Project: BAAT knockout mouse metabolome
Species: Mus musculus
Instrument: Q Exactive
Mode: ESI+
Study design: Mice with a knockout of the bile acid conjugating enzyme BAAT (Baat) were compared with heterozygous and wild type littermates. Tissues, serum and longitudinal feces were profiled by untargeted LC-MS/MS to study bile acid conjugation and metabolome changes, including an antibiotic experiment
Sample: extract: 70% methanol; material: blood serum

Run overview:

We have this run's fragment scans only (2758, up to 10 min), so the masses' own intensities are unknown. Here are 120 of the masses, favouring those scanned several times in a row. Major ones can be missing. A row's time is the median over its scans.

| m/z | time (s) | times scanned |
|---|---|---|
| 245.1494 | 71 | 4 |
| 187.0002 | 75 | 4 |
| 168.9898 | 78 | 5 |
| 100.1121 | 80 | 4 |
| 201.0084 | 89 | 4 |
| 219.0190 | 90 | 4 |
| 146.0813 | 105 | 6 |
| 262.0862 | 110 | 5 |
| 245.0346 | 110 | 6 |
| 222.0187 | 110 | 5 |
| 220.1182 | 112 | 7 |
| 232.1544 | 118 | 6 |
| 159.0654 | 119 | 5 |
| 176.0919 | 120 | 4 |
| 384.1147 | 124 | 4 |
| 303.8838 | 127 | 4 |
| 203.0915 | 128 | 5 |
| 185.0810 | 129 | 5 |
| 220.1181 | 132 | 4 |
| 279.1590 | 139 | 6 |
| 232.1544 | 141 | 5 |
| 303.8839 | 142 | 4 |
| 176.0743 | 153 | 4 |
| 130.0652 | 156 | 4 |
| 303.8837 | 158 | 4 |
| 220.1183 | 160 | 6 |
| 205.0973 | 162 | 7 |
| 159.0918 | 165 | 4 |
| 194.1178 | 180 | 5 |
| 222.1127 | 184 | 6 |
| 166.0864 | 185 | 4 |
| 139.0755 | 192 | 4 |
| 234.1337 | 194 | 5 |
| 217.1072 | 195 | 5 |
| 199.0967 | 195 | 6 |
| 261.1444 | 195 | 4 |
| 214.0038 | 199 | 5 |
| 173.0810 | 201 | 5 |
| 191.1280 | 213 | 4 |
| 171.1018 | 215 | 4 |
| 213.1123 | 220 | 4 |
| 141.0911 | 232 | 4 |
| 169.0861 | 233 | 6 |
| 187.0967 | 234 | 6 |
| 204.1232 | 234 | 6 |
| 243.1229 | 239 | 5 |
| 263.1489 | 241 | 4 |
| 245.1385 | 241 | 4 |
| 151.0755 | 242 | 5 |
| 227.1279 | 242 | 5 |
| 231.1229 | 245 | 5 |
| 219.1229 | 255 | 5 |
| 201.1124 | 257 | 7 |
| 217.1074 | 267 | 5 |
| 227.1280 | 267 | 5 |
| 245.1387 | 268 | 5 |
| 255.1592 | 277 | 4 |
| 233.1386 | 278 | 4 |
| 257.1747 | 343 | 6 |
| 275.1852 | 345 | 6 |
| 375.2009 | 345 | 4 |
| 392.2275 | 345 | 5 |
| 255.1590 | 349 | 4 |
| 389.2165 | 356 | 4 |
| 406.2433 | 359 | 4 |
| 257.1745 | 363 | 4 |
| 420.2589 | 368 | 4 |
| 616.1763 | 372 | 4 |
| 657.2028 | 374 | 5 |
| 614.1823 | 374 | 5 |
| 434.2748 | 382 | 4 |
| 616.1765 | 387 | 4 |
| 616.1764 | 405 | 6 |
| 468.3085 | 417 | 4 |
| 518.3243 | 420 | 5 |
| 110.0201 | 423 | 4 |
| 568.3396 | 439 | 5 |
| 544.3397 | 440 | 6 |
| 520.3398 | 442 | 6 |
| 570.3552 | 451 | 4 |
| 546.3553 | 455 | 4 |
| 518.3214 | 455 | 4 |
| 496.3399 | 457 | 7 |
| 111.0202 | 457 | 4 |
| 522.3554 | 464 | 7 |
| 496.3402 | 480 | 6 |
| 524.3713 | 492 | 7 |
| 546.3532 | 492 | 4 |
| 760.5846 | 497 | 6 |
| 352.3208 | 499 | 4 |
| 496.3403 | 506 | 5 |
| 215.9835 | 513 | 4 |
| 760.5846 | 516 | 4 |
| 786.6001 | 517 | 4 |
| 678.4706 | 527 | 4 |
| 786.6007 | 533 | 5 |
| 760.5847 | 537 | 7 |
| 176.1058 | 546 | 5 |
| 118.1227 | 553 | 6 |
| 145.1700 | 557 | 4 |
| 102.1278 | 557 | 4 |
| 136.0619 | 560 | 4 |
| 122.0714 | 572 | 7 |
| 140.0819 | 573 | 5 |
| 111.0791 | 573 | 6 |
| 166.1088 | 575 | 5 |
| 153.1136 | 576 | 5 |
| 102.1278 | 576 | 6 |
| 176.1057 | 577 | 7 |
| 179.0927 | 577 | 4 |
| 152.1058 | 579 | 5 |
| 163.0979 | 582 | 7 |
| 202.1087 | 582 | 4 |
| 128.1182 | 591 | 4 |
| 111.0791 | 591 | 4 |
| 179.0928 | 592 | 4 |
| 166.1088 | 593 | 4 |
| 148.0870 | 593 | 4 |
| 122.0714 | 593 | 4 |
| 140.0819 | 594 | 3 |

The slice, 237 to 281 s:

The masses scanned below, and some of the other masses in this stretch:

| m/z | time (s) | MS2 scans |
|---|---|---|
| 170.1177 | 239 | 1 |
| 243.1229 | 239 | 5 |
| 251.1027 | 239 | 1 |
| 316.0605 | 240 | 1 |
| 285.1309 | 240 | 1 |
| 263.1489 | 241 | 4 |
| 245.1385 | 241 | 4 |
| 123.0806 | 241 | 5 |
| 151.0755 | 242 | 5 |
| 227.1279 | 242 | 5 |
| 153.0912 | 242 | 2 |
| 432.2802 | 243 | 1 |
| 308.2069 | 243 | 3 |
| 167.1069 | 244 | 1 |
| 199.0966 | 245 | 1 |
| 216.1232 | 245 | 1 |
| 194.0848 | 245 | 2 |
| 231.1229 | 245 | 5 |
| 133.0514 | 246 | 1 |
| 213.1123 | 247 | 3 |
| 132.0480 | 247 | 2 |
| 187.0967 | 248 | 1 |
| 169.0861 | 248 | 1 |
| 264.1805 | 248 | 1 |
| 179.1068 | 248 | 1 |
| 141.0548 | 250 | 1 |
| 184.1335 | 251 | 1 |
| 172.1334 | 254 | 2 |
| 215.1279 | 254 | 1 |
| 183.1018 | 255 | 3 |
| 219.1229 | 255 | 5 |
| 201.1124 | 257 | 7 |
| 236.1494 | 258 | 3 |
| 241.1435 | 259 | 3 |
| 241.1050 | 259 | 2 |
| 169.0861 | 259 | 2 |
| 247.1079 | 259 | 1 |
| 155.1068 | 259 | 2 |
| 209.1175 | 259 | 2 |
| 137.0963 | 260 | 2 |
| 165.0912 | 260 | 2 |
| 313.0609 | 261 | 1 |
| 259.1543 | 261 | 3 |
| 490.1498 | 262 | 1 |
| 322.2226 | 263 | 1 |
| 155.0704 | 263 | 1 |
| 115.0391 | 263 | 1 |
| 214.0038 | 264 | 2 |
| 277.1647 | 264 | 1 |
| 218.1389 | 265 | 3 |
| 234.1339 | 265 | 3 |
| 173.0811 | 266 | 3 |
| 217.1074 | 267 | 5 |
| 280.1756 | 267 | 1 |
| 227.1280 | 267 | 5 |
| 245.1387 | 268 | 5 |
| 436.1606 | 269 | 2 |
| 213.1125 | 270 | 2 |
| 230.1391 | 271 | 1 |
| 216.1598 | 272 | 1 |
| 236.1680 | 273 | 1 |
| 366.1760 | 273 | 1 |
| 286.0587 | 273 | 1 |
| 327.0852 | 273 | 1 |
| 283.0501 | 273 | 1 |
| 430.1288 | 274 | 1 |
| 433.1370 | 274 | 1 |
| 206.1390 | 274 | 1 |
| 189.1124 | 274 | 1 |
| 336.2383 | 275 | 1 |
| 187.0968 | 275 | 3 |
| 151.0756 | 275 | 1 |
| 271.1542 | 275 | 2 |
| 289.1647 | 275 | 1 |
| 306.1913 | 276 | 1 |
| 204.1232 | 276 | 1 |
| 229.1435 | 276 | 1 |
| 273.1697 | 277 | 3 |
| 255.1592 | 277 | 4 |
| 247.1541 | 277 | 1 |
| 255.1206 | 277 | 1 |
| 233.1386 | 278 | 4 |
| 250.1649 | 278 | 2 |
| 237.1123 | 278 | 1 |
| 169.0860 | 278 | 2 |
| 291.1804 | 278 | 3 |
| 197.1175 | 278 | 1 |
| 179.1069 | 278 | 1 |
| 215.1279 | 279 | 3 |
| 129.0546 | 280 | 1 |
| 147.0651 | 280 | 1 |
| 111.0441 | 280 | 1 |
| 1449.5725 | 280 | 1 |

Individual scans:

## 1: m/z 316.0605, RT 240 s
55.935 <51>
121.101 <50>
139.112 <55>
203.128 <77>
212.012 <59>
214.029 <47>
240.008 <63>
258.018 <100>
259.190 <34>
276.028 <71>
No confident formula. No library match.

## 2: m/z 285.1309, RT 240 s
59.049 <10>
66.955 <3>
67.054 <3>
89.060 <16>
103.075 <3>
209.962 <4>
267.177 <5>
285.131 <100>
Tentative composition C12H22NaO6+.
Possible structures for C12H22O6 [M+Na]+ (probability):
  Etoglucid, C(COCCOCC1CO1)OCCOCC1CO1: 0.46
  other: 0.54
Fragment ions:
  m/z 59.049 C3H7O+
  m/z 67.054 C5H7+
  m/z 89.060 C4H9O2+
  m/z 103.075 C5H11O2+
  m/z 285.131 C12H22NaO6+ precursor

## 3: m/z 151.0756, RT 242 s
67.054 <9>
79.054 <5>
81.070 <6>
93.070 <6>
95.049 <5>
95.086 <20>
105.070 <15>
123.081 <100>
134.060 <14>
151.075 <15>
The ion is C9H11O2+.
Fragment ions:
  m/z 67.054 C5H7+ (loss of C4H4O2)
  m/z 79.054 C6H7+ (loss of C3H4O2)
  m/z 81.070 C6H9+ (loss of C3H2O2)
  m/z 93.070 C7H9+ (loss of C2H2O2)
  m/z 95.049 C6H7O+ (loss of C3H4O)
  m/z 95.086 C7H11+ (loss of C2O2)
  m/z 105.070 C8H9+ (loss of CH2O2)
  m/z 123.081 C8H11O+ (loss of CO)
  m/z 151.075 C9H11O2+ precursor

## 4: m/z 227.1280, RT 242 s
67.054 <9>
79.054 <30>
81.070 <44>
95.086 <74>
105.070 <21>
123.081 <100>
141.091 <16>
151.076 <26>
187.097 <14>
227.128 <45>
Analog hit: Cantharidin | CC12C(=O)OC(=O)C1(C)C1CCC2O1 | [M+H]+ | delta +30.0470 | +C2H6. Ion C12H19O4+, neutral C12H18O4. The formula is firmer than the structure.
Fragment ions:
  m/z 67.054 C5H7+
  m/z 79.054 C6H7+
  m/z 81.070 C6H9+
  m/z 95.086 C7H11+
  m/z 105.070 C8H9+
  m/z 123.081 C8H11O+
  m/z 141.091 C8H13O2+ (loss of C4H6O2)
  m/z 151.076 C9H11O2+ (loss of C3H8O2)
  m/z 227.128 C12H19O4+ precursor

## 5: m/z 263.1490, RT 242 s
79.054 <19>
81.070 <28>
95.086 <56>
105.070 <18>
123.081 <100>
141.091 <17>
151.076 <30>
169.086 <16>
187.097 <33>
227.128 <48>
Ion C12H23O6+, likely [M+H]+ of C12H22O6; structure open.
Fragment ions:
  m/z 79.054 C6H7+
  m/z 81.070 C6H9+
  m/z 95.086 C7H11+
  m/z 105.070 C8H9+
  m/z 123.081 C8H11O+
  m/z 141.091 C8H13O2+
  m/z 151.076 C9H11O2+
  m/z 169.086 C9H13O3+
  m/z 187.097 C9H15O4+ (loss of C3H8O2)
  m/z 227.128 C12H19O4+ (loss of 2 H2O)

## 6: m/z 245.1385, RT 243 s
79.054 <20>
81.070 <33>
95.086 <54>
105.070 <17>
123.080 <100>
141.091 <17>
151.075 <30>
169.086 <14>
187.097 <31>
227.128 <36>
The ion is C12H21O5+.
Fragment ions:
  m/z 79.054 C6H7+
  m/z 81.070 C6H9+
  m/z 95.086 C7H11+
  m/z 105.070 C8H9+
  m/z 123.080 C8H11O+
  m/z 141.091 C8H13O2+
  m/z 151.075 C9H11O2+
  m/z 169.086 C9H13O3+ (loss of C3H8O2)
  m/z 187.097 C9H15O4+ (loss of C3H6O)
  m/z 227.128 C12H19O4+ (loss of H2O)

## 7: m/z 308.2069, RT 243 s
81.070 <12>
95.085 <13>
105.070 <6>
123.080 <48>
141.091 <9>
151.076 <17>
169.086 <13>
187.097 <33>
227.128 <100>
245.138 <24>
Ion C14H30NO6+, likely [M+NH4]+ of C14H26O6; structure open.
Fragment ions:
  m/z 81.070 C6H9+
  m/z 95.085 C7H11+
  m/z 105.070 C8H9+
  m/z 123.080 C8H11O+
  m/z 141.091 C8H13O2+
  m/z 151.076 C9H11O2+
  m/z 169.086 C9H13O3+
  m/z 227.128 C12H19O4+
  m/z 245.138 C12H21O5+

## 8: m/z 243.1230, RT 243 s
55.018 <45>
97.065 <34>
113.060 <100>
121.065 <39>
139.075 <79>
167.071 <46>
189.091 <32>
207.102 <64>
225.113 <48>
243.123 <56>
The ion is C12H19O5+.
Fragment ions:
  m/z 55.018 C3H3O+
  m/z 97.065 C6H9O+
  m/z 113.060 C6H9O2+
  m/z 121.065 C8H9O+
  m/z 139.075 C8H11O2+
  m/z 167.071 C9H11O3+ (loss of C3H8O2)
  m/z 189.091 C12H13O2+ (loss of 3 H2O)
  m/z 207.102 C12H15O3+ (loss of 2 H2O)
  m/z 225.113 C12H17O4+ (loss of H2O)
  m/z 243.123 C12H19O5+ precursor

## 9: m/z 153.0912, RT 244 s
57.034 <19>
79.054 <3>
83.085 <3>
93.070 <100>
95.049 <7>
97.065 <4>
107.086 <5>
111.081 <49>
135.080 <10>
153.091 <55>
The ion is C9H13O2+.
Fragment ions:
  m/z 57.034 C3H5O+ (loss of C6H8O)
  m/z 93.070 C7H9+ (loss of C2H4O2)
  m/z 95.049 C6H7O+ (loss of C3H6O)
  m/z 107.086 C8H11+ (loss of CH2O2)
  m/z 111.081 C7H11O+ (loss of C2H2O)
  m/z 135.080 C9H11O+ (loss of H2O)
  m/z 153.091 C9H13O2+ precursor

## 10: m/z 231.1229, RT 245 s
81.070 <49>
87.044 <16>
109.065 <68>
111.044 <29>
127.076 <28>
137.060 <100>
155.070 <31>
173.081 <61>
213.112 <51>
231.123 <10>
Tentative composition C11H19O5+.
Fragment ions:
  m/z 81.070 C6H9+
  m/z 87.044 C4H7O2+
  m/z 109.065 C7H9O+
  m/z 111.044 C6H7O2+
  m/z 127.076 C7H11O2+
  m/z 137.060 C8H9O2+
  m/z 155.070 C8H11O3+ (loss of C3H8O2)
  m/z 173.081 C8H13O4+ (loss of C3H6O)
  m/z 213.112 C11H17O4+ (loss of H2O)
  m/z 231.123 C11H19O5+ precursor

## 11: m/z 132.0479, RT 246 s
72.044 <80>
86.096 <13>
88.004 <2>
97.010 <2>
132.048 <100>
The ion is C5H10NOS+. Possibly formed in the source.
Fragment ions:
  m/z 72.044 C3H6NO+ (loss of C2H4S)
  m/z 132.048 C5H10NOS+ precursor

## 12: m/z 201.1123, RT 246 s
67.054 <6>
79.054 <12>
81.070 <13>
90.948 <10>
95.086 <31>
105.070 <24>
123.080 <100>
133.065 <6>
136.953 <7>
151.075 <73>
The ion is C10H17O4+.
Fragment ions:
  m/z 67.054 C5H7+
  m/z 79.054 C6H7+
  m/z 81.070 C6H9+
  m/z 95.086 C7H11+
  m/z 105.070 C8H9+
  m/z 123.080 C8H11O+ (loss of C2H6O3)
  m/z 133.065 C9H9O+
  m/z 151.075 C9H11O2+

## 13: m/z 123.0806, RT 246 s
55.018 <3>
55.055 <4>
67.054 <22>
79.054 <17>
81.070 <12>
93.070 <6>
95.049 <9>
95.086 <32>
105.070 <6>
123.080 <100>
The ion is C8H11O+.
Fragment ions:
  m/z 55.018 C3H3O+ (loss of C5H8)
  m/z 55.055 C4H7+ (loss of C4H4O)
  m/z 67.054 C5H7+ (loss of C3H4O)
  m/z 79.054 C6H7+ (loss of C2H4O)
  m/z 81.070 C6H9+ (loss of C2H2O)
  m/z 93.070 C7H9+ (loss of CH2O)
  m/z 95.049 C6H7O+ (loss of C2H4)
  m/z 95.086 C7H11+ (loss of CO)
  m/z 105.070 C8H9+ (loss of H2O)
  m/z 123.080 C8H11O+ precursor

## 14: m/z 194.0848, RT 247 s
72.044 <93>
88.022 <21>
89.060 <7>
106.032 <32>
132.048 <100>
Ion C7H16NO3S+, likely [M+H]+ of C7H15NO3S; structure open.
Possible structures for C7H15NO3S [M+H]+ (probability):
  CN(C)C(=S)OCCOCCO (in silico): 0.10
  CC(OCCO)SC(=O)N(C)C (in silico): 0.03
  other: 0.87
Fragment ions:
  m/z 72.044 C3H6NO+
  m/z 88.022 C3H6NS+
  m/z 89.060 C4H9O2+
  m/z 106.032 C3H8NOS+ (loss of C4H8O2)
  m/z 132.048 C5H10NOS+ (loss of C2H6O2)

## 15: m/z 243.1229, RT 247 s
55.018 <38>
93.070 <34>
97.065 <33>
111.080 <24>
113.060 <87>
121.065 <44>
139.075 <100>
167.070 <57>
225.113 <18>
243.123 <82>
The ion is C12H19O5+.
Fragment ions:
  m/z 55.018 C3H3O+
  m/z 93.070 C7H9+
  m/z 97.065 C6H9O+
  m/z 111.080 C7H11O+
  m/z 113.060 C6H9O2+
  m/z 121.065 C8H9O+
  m/z 139.075 C8H11O2+
  m/z 167.070 C9H11O3+ (loss of C3H8O2)
  m/z 225.113 C12H17O4+ (loss of H2O)
  m/z 243.123 C12H19O5+ precursor

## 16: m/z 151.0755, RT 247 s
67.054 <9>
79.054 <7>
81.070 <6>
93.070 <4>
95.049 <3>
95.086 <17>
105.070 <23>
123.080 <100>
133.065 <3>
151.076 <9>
The ion is C9H11O2+. Possibly formed in the source.
Fragment ions:
  m/z 67.054 C5H7+ (loss of C4H4O2)
  m/z 79.054 C6H7+ (loss of C3H4O2)
  m/z 81.070 C6H9+ (loss of C3H2O2)
  m/z 95.086 C7H11+ (loss of C2O2)
  m/z 105.070 C8H9+ (loss of CH2O2)
  m/z 123.080 C8H11O+ (loss of CO)
  m/z 151.076 C9H11O2+ precursor

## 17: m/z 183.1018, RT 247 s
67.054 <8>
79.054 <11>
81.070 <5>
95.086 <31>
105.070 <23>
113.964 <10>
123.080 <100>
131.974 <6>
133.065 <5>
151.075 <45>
The ion is C10H15O3+. Possibly formed in the source.
Fragment ions:
  m/z 67.054 C5H7+
  m/z 79.054 C6H7+
  m/z 81.070 C6H9+
  m/z 95.086 C7H11+ (loss of C3H4O3)
  m/z 105.070 C8H9+ (loss of C2H6O3)
  m/z 123.080 C8H11O+ (loss of C2H4O2)
  m/z 133.065 C9H9O+
  m/z 151.075 C9H11O2+ (loss of CH4O)

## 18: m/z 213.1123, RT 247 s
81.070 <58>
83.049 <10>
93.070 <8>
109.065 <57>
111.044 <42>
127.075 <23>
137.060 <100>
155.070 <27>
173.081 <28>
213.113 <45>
The ion is C11H17O4+.
Fragment ions:
  m/z 81.070 C6H9+
  m/z 83.049 C5H7O+
  m/z 93.070 C7H9+
  m/z 109.065 C7H9O+
  m/z 111.044 C6H7O2+
  m/z 127.075 C7H11O2+ (loss of C4H6O2)
  m/z 137.060 C8H9O2+ (loss of C3H8O2)
  m/z 155.070 C8H11O3+ (loss of C3H6O)
  m/z 173.081 C8H13O4+ (loss of C3H4)
  m/z 213.113 C11H17O4+ precursor

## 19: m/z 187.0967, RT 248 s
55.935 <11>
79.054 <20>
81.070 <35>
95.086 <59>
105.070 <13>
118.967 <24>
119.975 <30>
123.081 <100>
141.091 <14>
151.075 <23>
The ion is C9H15O4+.
Fragment ions:
  m/z 79.054 C6H7+
  m/z 81.070 C6H9+
  m/z 95.086 C7H11+ (loss of C2H4O4)
  m/z 105.070 C8H9+
  m/z 123.081 C8H11O+ (loss of CH2O2 + H2O)
  m/z 141.091 C8H13O2+ (loss of CH2O2)
  m/z 151.075 C9H11O2+ (loss of 2 H2O)

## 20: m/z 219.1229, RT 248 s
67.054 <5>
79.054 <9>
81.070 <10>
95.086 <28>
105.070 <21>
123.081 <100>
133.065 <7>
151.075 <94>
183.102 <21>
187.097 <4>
The ion is C10H19O5+. Likely class: Hydroxy acids and derivatives.
Fragment ions:
  m/z 67.054 C5H7+
  m/z 79.054 C6H7+
  m/z 81.070 C6H9+
  m/z 95.086 C7H11+
  m/z 105.070 C8H9+
  m/z 123.081 C8H11O+
  m/z 133.065 C9H9O+
  m/z 151.075 C9H11O2+
  m/z 183.102 C10H15O3+ (loss of 2 H2O)

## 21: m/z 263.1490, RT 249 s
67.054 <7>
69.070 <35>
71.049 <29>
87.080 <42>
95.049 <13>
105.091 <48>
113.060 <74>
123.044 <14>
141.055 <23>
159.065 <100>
Ion C12H23O6+, likely [M+H]+ of C12H22O6; structure open. Likely class: Hydroxy acids and derivatives.
Fragment ions:
  m/z 67.054 C5H7+
  m/z 69.070 C5H9+
  m/z 71.049 C4H7O+
  m/z 87.080 C5H11O+
  m/z 95.049 C6H7O+
  m/z 105.091 C5H13O2+
  m/z 113.060 C6H9O2+
  m/z 123.044 C7H7O2+
  m/z 141.055 C7H9O3+
  m/z 159.065 C7H11O4+

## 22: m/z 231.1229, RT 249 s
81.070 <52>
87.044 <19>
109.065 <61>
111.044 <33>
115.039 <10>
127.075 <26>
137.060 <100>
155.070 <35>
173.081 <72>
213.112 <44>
Tentative composition C11H19O5+.
Fragment ions:
  m/z 81.070 C6H9+
  m/z 87.044 C4H7O2+
  m/z 109.065 C7H9O+
  m/z 111.044 C6H7O2+
  m/z 115.039 C5H7O3+
  m/z 127.075 C7H11O2+
  m/z 137.060 C8H9O2+
  m/z 155.070 C8H11O3+ (loss of C3H8O2)
  m/z 173.081 C8H13O4+ (loss of C3H6O)
  m/z 213.112 C11H17O4+ (loss of H2O)

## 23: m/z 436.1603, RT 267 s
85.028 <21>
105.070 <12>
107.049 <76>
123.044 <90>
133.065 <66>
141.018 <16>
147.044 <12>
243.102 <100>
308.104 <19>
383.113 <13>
Ion C21H26NO9+, likely [M+NH4]+ of C21H22O9; structure open. Likely class: Isoflavonoids.
Possible structures for C21H22O9 [M+NH4]+ (probability):
  Equol 7-O-glucuronide, O=C(O)C1OC(Oc2ccc3c(c2)OCC(c2ccc(O)cc2)C3)C(O)C(O)C1O: 0.27
  Equol 4'-O-glucuronide, O=C(O)C1OC(Oc2ccc(C3COc4cc(O)ccc4C3)cc2)C(O)C(O)C1O: 0.09
  other: 0.64
Fragment ions:
  m/z 85.028 C4H5O2+
  m/z 105.070 C8H9+
  m/z 107.049 C7H7O+
  m/z 123.044 C7H7O2+
  m/z 133.065 C9H9O+
  m/z 141.018 C6H5O4+
  m/z 147.044 C9H7O2+
  m/z 243.102 C15H15O3+
  m/z 308.104 C19H16O4+•
  m/z 383.113 C21H19O7+ (loss of 2 H2O + NH3)

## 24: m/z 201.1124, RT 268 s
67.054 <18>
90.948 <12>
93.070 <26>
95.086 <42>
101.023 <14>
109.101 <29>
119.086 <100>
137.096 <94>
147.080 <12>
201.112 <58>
The ion is C10H17O4+.
Fragment ions:
  m/z 67.054 C5H7+
  m/z 93.070 C7H9+
  m/z 95.086 C7H11+
  m/z 101.023 C4H5O3+
  m/z 109.101 C8H13+ (loss of C2H4O4)
  m/z 119.086 C9H11+
  m/z 137.096 C9H13O+ (loss of CH2O2 + H2O)
  m/z 147.080 C10H11O+ (loss of 3 H2O)
  m/z 201.112 C10H17O4+ precursor

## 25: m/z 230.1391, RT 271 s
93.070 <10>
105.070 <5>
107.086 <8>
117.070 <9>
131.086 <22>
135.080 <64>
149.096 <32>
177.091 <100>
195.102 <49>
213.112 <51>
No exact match. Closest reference: Isolactarorufin, CC1(C)CC2C(C1)C(C)(O)C13CC1(COC3=O)C2O ([M+NH4]+ 284.1856), shifted by -54.0470 (-C4H6). Ion C11H20NO4+, neutral C11H16O4. The link is tentative.
Fragment ions:
  m/z 93.070 C7H9+
  m/z 105.070 C8H9+
  m/z 107.086 C8H11+
  m/z 117.070 C9H9+
  m/z 131.086 C10H11+
  m/z 135.080 C9H11O+
  m/z 149.096 C10H13O+
  m/z 177.091 C11H13O2+ (loss of 2 H2O + NH3)
  m/z 195.102 C11H15O3+ (loss of H2O + NH3)
  m/z 213.112 C11H17O4+ (loss of NH3)

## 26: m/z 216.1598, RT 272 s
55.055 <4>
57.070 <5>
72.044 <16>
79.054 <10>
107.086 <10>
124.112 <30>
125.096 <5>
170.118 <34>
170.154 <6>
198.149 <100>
Ion C11H22NO3+, likely [M+H]+ of C11H21NO3; structure open.
Possible structures for C11H21NO3 [M+H]+ (probability):
  9-(ethylamino)-9-oxononanoic acid, CCNC(=O)CCCCCCCC(=O)O (in silico): 0.08
  CN(C)C(=O)CCCCCCCC(=O)O (in silico): 0.04
  other: 0.88
Fragment ions:
  m/z 57.070 C4H9+
  m/z 72.044 C3H6NO+
  m/z 79.054 C6H7+
  m/z 107.086 C8H11+
  m/z 124.112 C8H14N+ (loss of C3H8O3)
  m/z 125.096 C8H13O+ (loss of C3H9NO2)
  m/z 170.118 C9H16NO2+ (loss of C2H6O)
  m/z 170.154 C10H20NO+ (loss of CH2O2)
  m/z 198.149 C11H20NO2+ (loss of H2O)

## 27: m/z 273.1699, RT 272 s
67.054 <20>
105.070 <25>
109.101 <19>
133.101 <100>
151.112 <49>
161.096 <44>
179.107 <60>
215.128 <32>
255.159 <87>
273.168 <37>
The ion is C14H25O5+.
Fragment ions:
  m/z 67.054 C5H7+
  m/z 105.070 C8H9+
  m/z 109.101 C8H13+
  m/z 133.101 C10H13+
  m/z 151.112 C10H15O+
  m/z 161.096 C11H13O+
  m/z 179.107 C11H15O2+
  m/z 215.128 C11H19O4+ (loss of C3H6O)
  m/z 255.159 C14H23O4+ (loss of H2O)
  m/z 273.168 C14H25O5+ precursor

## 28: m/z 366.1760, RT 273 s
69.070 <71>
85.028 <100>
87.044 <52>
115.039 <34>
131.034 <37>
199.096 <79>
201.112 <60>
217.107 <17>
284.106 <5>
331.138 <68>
Tentative composition C15H28NO9+. This scan alone may not settle the call.
Fragment ions:
  m/z 69.070 C5H9+
  m/z 85.028 C4H5O2+
  m/z 87.044 C4H7O2+
  m/z 115.039 C5H7O3+
  m/z 131.034 C5H7O4+
  m/z 199.096 C10H15O4+
  m/z 201.112 C10H17O4+
  m/z 217.107 C10H17O5+
  m/z 331.138 C15H23O8+ (loss of H2O + NH3)

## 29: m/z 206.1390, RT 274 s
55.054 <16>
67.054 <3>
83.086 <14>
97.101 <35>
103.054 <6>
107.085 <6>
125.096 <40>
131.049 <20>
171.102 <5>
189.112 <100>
Likely Azelaic acid, O=C(O)CCCCCCCC(=O)O (C9H16O4, [M+NH4]+). Likely class: Fatty Acyls.
Possible structures for C9H16O4 [M+NH4]+ (probability):
  Azelaic acid, O=C(O)CCCCCCCC(=O)O: 0.86
  other: 0.14
Fragment ions:
  m/z 55.054 C4H7+
  m/z 83.086 C6H11+
  m/z 97.101 C7H13+
  m/z 103.054 C8H7+
  m/z 107.085 C8H11+
  m/z 125.096 C8H13O+
  m/z 171.102 C9H15O3+ (loss of H2O + NH3)
  m/z 189.112 C9H17O4+ (loss of NH3)

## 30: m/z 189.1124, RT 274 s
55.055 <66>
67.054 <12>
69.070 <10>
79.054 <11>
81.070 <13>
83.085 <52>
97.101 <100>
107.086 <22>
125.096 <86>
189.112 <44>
Elutes with scan 29, and together they fit one molecule, C9H16O4, as [M+NH4]+ there and [M+H]+ here. The ion is then C9H17O4+.
Fragment ions:
  m/z 55.055 C4H7+
  m/z 67.054 C5H7+
  m/z 69.070 C5H9+
  m/z 79.054 C6H7+
  m/z 81.070 C6H9+
  m/z 83.085 C6H11+
  m/z 97.101 C7H13+ (loss of C2H4O4)
  m/z 107.086 C8H11+
  m/z 125.096 C8H13O+ (loss of CH2O2 + H2O)
  m/z 189.112 C9H17O4+ precursor

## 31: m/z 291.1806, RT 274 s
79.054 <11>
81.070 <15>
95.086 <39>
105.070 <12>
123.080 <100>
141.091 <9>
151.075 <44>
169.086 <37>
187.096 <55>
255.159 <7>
Ion C14H27O6+, likely [M+H]+ of C14H26O6; structure open.
Fragment ions:
  m/z 79.054 C6H7+
  m/z 81.070 C6H9+
  m/z 95.086 C7H11+
  m/z 105.070 C8H9+
  m/z 123.080 C8H11O+
  m/z 141.091 C8H13O2+
  m/z 151.075 C9H11O2+
  m/z 187.096 C9H15O4+
  m/z 255.159 C14H23O4+ (loss of 2 H2O)

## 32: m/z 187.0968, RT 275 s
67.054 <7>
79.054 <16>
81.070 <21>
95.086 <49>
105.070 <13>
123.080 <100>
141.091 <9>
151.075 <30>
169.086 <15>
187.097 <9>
The ion is C9H15O4+.
Fragment ions:
  m/z 67.054 C5H7+
  m/z 79.054 C6H7+
  m/z 81.070 C6H9+
  m/z 95.086 C7H11+ (loss of C2H4O4)
  m/z 105.070 C8H9+
  m/z 123.080 C8H11O+ (loss of CH2O2 + H2O)
  m/z 141.091 C8H13O2+ (loss of CH2O2)
  m/z 151.075 C9H11O2+ (loss of 2 H2O)
  m/z 169.086 C9H13O3+ (loss of H2O)
  m/z 187.097 C9H15O4+ precursor

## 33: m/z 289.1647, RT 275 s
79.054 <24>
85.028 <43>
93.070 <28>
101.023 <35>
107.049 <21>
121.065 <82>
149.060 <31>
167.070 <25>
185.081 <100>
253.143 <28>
Ion C14H25O6+, likely [M+H]+ of C14H24O6; structure open.
Fragment ions:
  m/z 79.054 C6H7+
  m/z 85.028 C4H5O2+
  m/z 93.070 C7H9+
  m/z 101.023 C4H5O3+
  m/z 107.049 C7H7O+
  m/z 121.065 C8H9O+
  m/z 149.060 C9H9O2+
  m/z 185.081 C9H13O4+
  m/z 253.143 C14H21O4+ (loss of 2 H2O)

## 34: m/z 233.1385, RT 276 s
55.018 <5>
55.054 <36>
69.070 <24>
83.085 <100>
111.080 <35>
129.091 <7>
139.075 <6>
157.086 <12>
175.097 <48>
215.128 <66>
The ion is C11H21O5+.
Fragment ions:
  m/z 55.018 C3H3O+
  m/z 55.054 C4H7+
  m/z 69.070 C5H9+
  m/z 83.085 C6H11+
  m/z 111.080 C7H11O+
  m/z 129.091 C7H13O2+
  m/z 139.075 C8H11O2+
  m/z 157.086 C8H13O3+ (loss of C3H8O2)
  m/z 175.097 C8H15O4+ (loss of C3H6O)
  m/z 215.128 C11H19O4+ (loss of H2O)

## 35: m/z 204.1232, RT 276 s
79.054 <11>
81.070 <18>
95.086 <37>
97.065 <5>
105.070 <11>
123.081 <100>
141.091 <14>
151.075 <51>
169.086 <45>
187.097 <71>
The ion is C9H18NO4+.
Fragment ions:
  m/z 79.054 C6H7+
  m/z 81.070 C6H9+
  m/z 95.086 C7H11+
  m/z 97.065 C6H9O+
  m/z 105.070 C8H9+
  m/z 123.081 C8H11O+
  m/z 141.091 C8H13O2+ (loss of CH5NO2)
  m/z 151.075 C9H11O2+ (loss of 2 H2O + NH3)
  m/z 169.086 C9H13O3+ (loss of H2O + NH3)
  m/z 187.097 C9H15O4+ (loss of NH3)

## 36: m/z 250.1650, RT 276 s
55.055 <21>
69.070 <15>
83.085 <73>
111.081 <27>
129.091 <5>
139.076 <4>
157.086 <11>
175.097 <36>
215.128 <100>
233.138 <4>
The ion is C11H24NO5+.
Fragment ions:
  m/z 55.055 C4H7+
  m/z 69.070 C5H9+
  m/z 83.085 C6H11+
  m/z 111.081 C7H11O+
  m/z 129.091 C7H13O2+
  m/z 139.076 C8H11O2+
  m/z 157.086 C8H13O3+
  m/z 175.097 C8H15O4+ (loss of C3H9NO)
  m/z 215.128 C11H19O4+ (loss of H2O + NH3)
  m/z 233.138 C11H21O5+ (loss of NH3)

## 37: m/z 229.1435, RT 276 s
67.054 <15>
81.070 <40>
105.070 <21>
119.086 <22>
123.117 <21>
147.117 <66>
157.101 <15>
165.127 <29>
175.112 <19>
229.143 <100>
Lipid FA 12:2;O2 (C12H20O4, [M+H]+), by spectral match.
Fragment ions:
  m/z 67.054 C5H7+
  m/z 81.070 C6H9+
  m/z 105.070 C8H9+
  m/z 119.086 C9H11+
  m/z 123.117 C9H15+
  m/z 147.117 C11H15+
  m/z 157.101 C12H13+
  m/z 165.127 C11H17O+ (loss of CH2O2 + H2O)
  m/z 175.112 C12H15O+ (loss of 3 H2O)
  m/z 229.143 C12H21O4+ precursor

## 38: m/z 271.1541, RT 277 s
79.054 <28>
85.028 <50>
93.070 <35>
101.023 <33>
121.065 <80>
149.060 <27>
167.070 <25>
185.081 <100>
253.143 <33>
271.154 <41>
Elutes with scan 33, and together they fit one molecule, C14H24O6, as [M+H]+ there and [M+H-H2O]+ here. So this ion is probably C14H23O5+.
Fragment ions:
  m/z 79.054 C6H7+
  m/z 85.028 C4H5O2+
  m/z 93.070 C7H9+
  m/z 101.023 C4H5O3+
  m/z 121.065 C8H9O+
  m/z 149.060 C9H9O2+
  m/z 167.070 C9H11O3+
  m/z 185.081 C9H13O4+ (loss of C5H10O)
  m/z 253.143 C14H21O4+ (loss of H2O)
  m/z 271.154 C14H23O5+ precursor

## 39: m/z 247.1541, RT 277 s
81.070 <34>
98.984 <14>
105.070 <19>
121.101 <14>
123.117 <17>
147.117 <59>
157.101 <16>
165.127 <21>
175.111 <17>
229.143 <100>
Ion C12H23O5+, likely [M+H]+ of C12H22O5; structure open.
Possible structures for C12H22O5 [M+H]+ (probability):
  3-hydroxydodecanedioic acid, O=C(O)CCCCCCCCC(O)CC(=O)O: 0.23
  4-hydroxydodecanedioic acid, O=C(O)CCCCCCCC(O)CCC(=O)O (in silico): 0.07
  5-hydroxydodecanedioic acid, O=C(O)CCCCCCC(O)CCCC(=O)O: 0.05
  6-hydroxydodecanedioic acid, O=C(O)CCCCCC(O)CCCCC(=O)O: 0.04
  other: 0.61
Fragment ions:
  m/z 81.070 C6H9+
  m/z 105.070 C8H9+
  m/z 121.101 C9H13+
  m/z 123.117 C9H15+
  m/z 147.117 C11H15+
  m/z 157.101 C12H13+
  m/z 165.127 C11H17O+
  m/z 175.111 C12H15O+
  m/z 229.143 C12H21O4+ (loss of H2O)

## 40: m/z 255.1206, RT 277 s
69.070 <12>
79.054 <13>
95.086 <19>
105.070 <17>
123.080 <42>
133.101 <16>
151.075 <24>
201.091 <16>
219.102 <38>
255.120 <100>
Tentatively 8-(3-hydroxypropoxy)-8-oxooctanoic acid, O=C(O)CCCCCCC(=O)OCCCO or a related isomer (C11H20O5, [M+Na]+). Another ion of the same compound would help confirm this.
Fragment ions:
  m/z 69.070 C5H9+
  m/z 79.054 C6H7+
  m/z 95.086 C7H11+
  m/z 105.070 C8H9+
  m/z 123.080 C8H11O+
  m/z 133.101 C10H13+
  m/z 151.075 C9H11O2+
  m/z 255.120 C11H20NaO5+ precursor

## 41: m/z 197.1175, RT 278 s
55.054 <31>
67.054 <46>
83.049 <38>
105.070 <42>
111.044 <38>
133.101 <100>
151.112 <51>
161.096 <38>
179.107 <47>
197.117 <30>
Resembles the [M+H-H2O]+ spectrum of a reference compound (CC(=O)CCCCC(=O)CCCCC(=O)O, m/z 211.1329); the precursor differs by -CH2. Ion formula C11H17O3+. The formula is firmer than the structure.
Fragment ions:
  m/z 55.054 C4H7+
  m/z 67.054 C5H7+
  m/z 83.049 C5H7O+
  m/z 105.070 C8H9+ (loss of C3H8O3)
  m/z 111.044 C6H7O2+ (loss of C5H10O)
  m/z 133.101 C10H13+ (loss of CH2O2 + H2O)
  m/z 151.112 C10H15O+ (loss of CH2O2)
  m/z 161.096 C11H13O+ (loss of 2 H2O)
  m/z 179.107 C11H15O2+ (loss of H2O)
  m/z 197.117 C11H17O3+ precursor

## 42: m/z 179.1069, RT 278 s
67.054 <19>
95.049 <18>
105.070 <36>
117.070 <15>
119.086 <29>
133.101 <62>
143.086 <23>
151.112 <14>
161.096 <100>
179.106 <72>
The ion is C11H15O2+.
Fragment ions:
  m/z 67.054 C5H7+
  m/z 95.049 C6H7O+ (loss of C5H8O)
  m/z 105.070 C8H9+ (loss of C3H6O2)
  m/z 117.070 C9H9+ (loss of C2H6O2)
  m/z 119.086 C9H11+ (loss of C2H4O2)
  m/z 133.101 C10H13+ (loss of CH2O2)
  m/z 143.086 C11H11+ (loss of 2 H2O)
  m/z 151.112 C10H15O+ (loss of CO)
  m/z 161.096 C11H13O+ (loss of H2O)
  m/z 179.106 C11H15O2+ precursor

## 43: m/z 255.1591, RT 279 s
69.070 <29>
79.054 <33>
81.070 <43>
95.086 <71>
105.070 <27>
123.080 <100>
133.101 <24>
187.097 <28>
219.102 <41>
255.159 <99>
Comes out with scan 31, and together they fit one molecule, C14H26O6, as [M+H]+ there and [M+H-2H2O]+ here. The ion is then C14H23O4+.
Fragment ions:
  m/z 69.070 C5H9+
  m/z 79.054 C6H7+
  m/z 81.070 C6H9+
  m/z 95.086 C7H11+
  m/z 105.070 C8H9+
  m/z 123.080 C8H11O+
  m/z 133.101 C10H13+
  m/z 187.097 C9H15O4+ (loss of C5H8)
  m/z 255.159 C14H23O4+ precursor

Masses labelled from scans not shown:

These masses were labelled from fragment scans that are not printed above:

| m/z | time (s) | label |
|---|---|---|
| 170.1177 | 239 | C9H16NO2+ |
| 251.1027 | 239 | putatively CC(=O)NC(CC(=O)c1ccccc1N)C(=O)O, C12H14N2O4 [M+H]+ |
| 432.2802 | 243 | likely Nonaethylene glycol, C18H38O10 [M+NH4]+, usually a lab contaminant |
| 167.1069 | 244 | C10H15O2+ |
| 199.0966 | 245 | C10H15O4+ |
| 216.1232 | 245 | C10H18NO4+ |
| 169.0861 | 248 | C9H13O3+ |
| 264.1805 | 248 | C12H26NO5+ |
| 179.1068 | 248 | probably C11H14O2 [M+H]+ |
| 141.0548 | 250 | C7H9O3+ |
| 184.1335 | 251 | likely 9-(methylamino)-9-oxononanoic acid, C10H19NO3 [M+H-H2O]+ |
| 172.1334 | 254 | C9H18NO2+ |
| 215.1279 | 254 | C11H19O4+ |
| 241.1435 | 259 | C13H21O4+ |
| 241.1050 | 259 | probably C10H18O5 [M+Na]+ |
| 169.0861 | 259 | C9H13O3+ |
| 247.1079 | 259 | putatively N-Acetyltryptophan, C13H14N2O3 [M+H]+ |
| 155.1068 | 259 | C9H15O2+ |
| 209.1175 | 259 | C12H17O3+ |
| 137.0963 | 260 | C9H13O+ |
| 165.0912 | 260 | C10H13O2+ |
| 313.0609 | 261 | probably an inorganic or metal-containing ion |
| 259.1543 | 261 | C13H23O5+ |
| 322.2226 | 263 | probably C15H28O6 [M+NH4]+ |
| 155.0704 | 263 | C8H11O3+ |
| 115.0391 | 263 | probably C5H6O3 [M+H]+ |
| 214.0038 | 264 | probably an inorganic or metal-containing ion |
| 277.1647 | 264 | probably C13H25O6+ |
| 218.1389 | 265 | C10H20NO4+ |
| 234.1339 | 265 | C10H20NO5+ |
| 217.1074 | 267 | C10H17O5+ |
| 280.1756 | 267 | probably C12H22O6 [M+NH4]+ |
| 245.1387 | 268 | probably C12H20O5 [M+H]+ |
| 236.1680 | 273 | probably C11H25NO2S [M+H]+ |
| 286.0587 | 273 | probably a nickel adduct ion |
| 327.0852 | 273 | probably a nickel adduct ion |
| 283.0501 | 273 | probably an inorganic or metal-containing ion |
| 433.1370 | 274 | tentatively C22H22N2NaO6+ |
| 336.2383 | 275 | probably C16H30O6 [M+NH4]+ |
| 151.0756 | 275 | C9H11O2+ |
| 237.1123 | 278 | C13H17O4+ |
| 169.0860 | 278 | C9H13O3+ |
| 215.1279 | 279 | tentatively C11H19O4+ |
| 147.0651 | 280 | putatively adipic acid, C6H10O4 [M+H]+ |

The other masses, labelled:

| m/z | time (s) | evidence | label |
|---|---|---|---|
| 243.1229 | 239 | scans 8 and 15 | C12H19O5+ |
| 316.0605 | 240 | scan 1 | no label |
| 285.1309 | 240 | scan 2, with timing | probably [M+Na]+ of the molecule that gives 263.1489 (C12H22O6) |
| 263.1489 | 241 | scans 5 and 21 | probably C12H22O6 [M+H]+ |
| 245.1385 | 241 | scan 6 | C12H21O5+ |
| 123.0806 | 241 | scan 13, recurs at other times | C8H11O+ (perhaps background, or a peak's tail) |
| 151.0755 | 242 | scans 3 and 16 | C9H11O2+ |
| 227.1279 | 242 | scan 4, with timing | probably [M+H-2H2O]+ of the molecule that gives 263.1489 (C12H22O6) |
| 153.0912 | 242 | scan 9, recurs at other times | C9H13O2+ (perhaps background, or a peak's tail) |
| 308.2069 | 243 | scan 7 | probably C14H26O6 [M+NH4]+ |
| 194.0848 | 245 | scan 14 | probably C7H15NO3S [M+H]+ |
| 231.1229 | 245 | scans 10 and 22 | tentatively C11H19O5+ |
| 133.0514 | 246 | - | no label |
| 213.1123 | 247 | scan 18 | C11H17O4+ |
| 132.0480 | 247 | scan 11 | probably C5H10NOS+ |
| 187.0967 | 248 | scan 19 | C9H15O4+ |
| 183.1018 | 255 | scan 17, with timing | probably [M+H-2H2O]+ of the molecule that gives 241.1050 (C10H18O5) |
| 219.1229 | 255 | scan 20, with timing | probably [M+H]+ of the molecule that gives 241.1050 (C10H18O5) |
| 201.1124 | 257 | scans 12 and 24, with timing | probably [M+H-H2O]+ of the molecule that gives 241.1050 (C10H18O5) |
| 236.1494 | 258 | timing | probably [M+NH4]+ of the molecule that gives 241.1050 (C10H18O5) |
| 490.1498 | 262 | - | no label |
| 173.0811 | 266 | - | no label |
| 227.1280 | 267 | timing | probably [M+H-H2O]+ of the molecule that gives 245.1387 (C12H20O5) |
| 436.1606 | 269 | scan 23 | probably C21H22O9 [M+NH4]+ |
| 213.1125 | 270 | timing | probably [M+H]+ of the molecule that gives 230.1391 (C11H16O4) |
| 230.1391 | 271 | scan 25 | probably C11H16O4 [M+NH4]+ |
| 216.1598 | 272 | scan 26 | probably C11H21NO3 [M+H]+ |
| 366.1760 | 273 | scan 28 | tentatively C15H28NO9+ |
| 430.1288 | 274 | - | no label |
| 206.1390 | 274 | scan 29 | likely Azelaic acid, C9H16O4 [M+NH4]+ |
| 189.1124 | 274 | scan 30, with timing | probably [M+H]+ of the molecule that gives 206.1390 (likely Azelaic acid) |
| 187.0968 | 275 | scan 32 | C9H15O4+ |
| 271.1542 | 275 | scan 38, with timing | probably [M+H-H2O]+ of the molecule that gives 289.1647 (C14H24O6) |
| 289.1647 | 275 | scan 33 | probably C14H24O6 [M+H]+ |
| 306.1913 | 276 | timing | probably [M+NH4]+ of the molecule that gives 289.1647 (C14H24O6) |
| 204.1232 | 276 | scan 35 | C9H18NO4+ |
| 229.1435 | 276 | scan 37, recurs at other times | putatively FA 12:2;O2, C12H20O4 [M+H]+ (perhaps background, or a peak's tail) |
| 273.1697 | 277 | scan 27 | C14H25O5+ |
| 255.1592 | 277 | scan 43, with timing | probably [M+H-2H2O]+ of the molecule that gives 291.1804 (C14H26O6) |
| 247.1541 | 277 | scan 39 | probably C12H22O5 [M+H]+ |
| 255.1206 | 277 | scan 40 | tentatively 8-(3-hydroxypropoxy)-8-oxooctanoic acid or an isomer, C11H20O5 [M+Na]+ |
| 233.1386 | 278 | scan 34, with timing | probably [M+H]+ of the molecule that gives 255.1206 (tentatively 8-(3-hydroxypropoxy)-8-oxooctanoic acid or an isomer) |
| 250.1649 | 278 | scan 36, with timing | probably [M+NH4]+ of the molecule that gives 255.1206 (tentatively 8-(3-hydroxypropoxy)-8-oxooctanoic acid or an isomer) |
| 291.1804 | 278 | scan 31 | probably C14H26O6 [M+H]+ |
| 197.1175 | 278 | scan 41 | C11H17O3+ |
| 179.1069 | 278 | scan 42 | C11H15O2+ |
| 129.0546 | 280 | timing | probably [M+H-H2O]+ of the molecule that gives 147.0651 (putatively adipic acid) |
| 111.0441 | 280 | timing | probably [M+H-2H2O]+ of the molecule that gives 147.0651 (putatively adipic acid) |
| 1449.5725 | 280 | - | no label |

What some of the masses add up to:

- At 241 s, 3 masses probably come from one molecule, C12H22O6: 263.1489 [M+H]+, 285.1309 [M+Na]+ and 227.1279 [M+H-2H2O]+.
- At 259 s, 5 masses probably come from one molecule, C10H18O5: 241.1050 [M+Na]+, 219.1229 [M+H]+, 236.1494 [M+NH4]+, 201.1124 [M+H-H2O]+ and 183.1018 [M+H-2H2O]+.
- At 268 s, 2 masses probably come from one molecule, C12H20O5: 245.1387 [M+H]+ and 227.1280 [M+H-H2O]+.
- At 271 s, 2 masses probably come from one molecule, C11H16O4: 230.1391 [M+NH4]+ and 213.1125 [M+H]+.
- At 274 s, 2 masses probably come from one molecule, likely Azelaic acid (C9H16O4): 206.1390 [M+NH4]+ and 189.1124 [M+H]+.
- At 275 s, 3 masses probably come from one molecule, C14H24O6: 289.1647 [M+H]+, 306.1913 [M+NH4]+ and 271.1542 [M+H-H2O]+.
- At 277 s, 3 masses probably come from one molecule, tentatively 8-(3-hydroxypropoxy)-8-oxooctanoic acid or an isomer (C11H20O5): 255.1206 [M+Na]+, 233.1386 [M+H]+ and 250.1649 [M+NH4]+.
- At 278 s, 2 masses probably come from one molecule, C14H26O6: 291.1804 [M+H]+ and 255.1592 [M+H-2H2O]+.
- At 280 s, 3 masses probably come from one molecule, putatively adipic acid (C6H10O4): 147.0651 [M+H]+, 129.0546 [M+H-H2O]+ and 111.0441 [M+H-2H2O]+.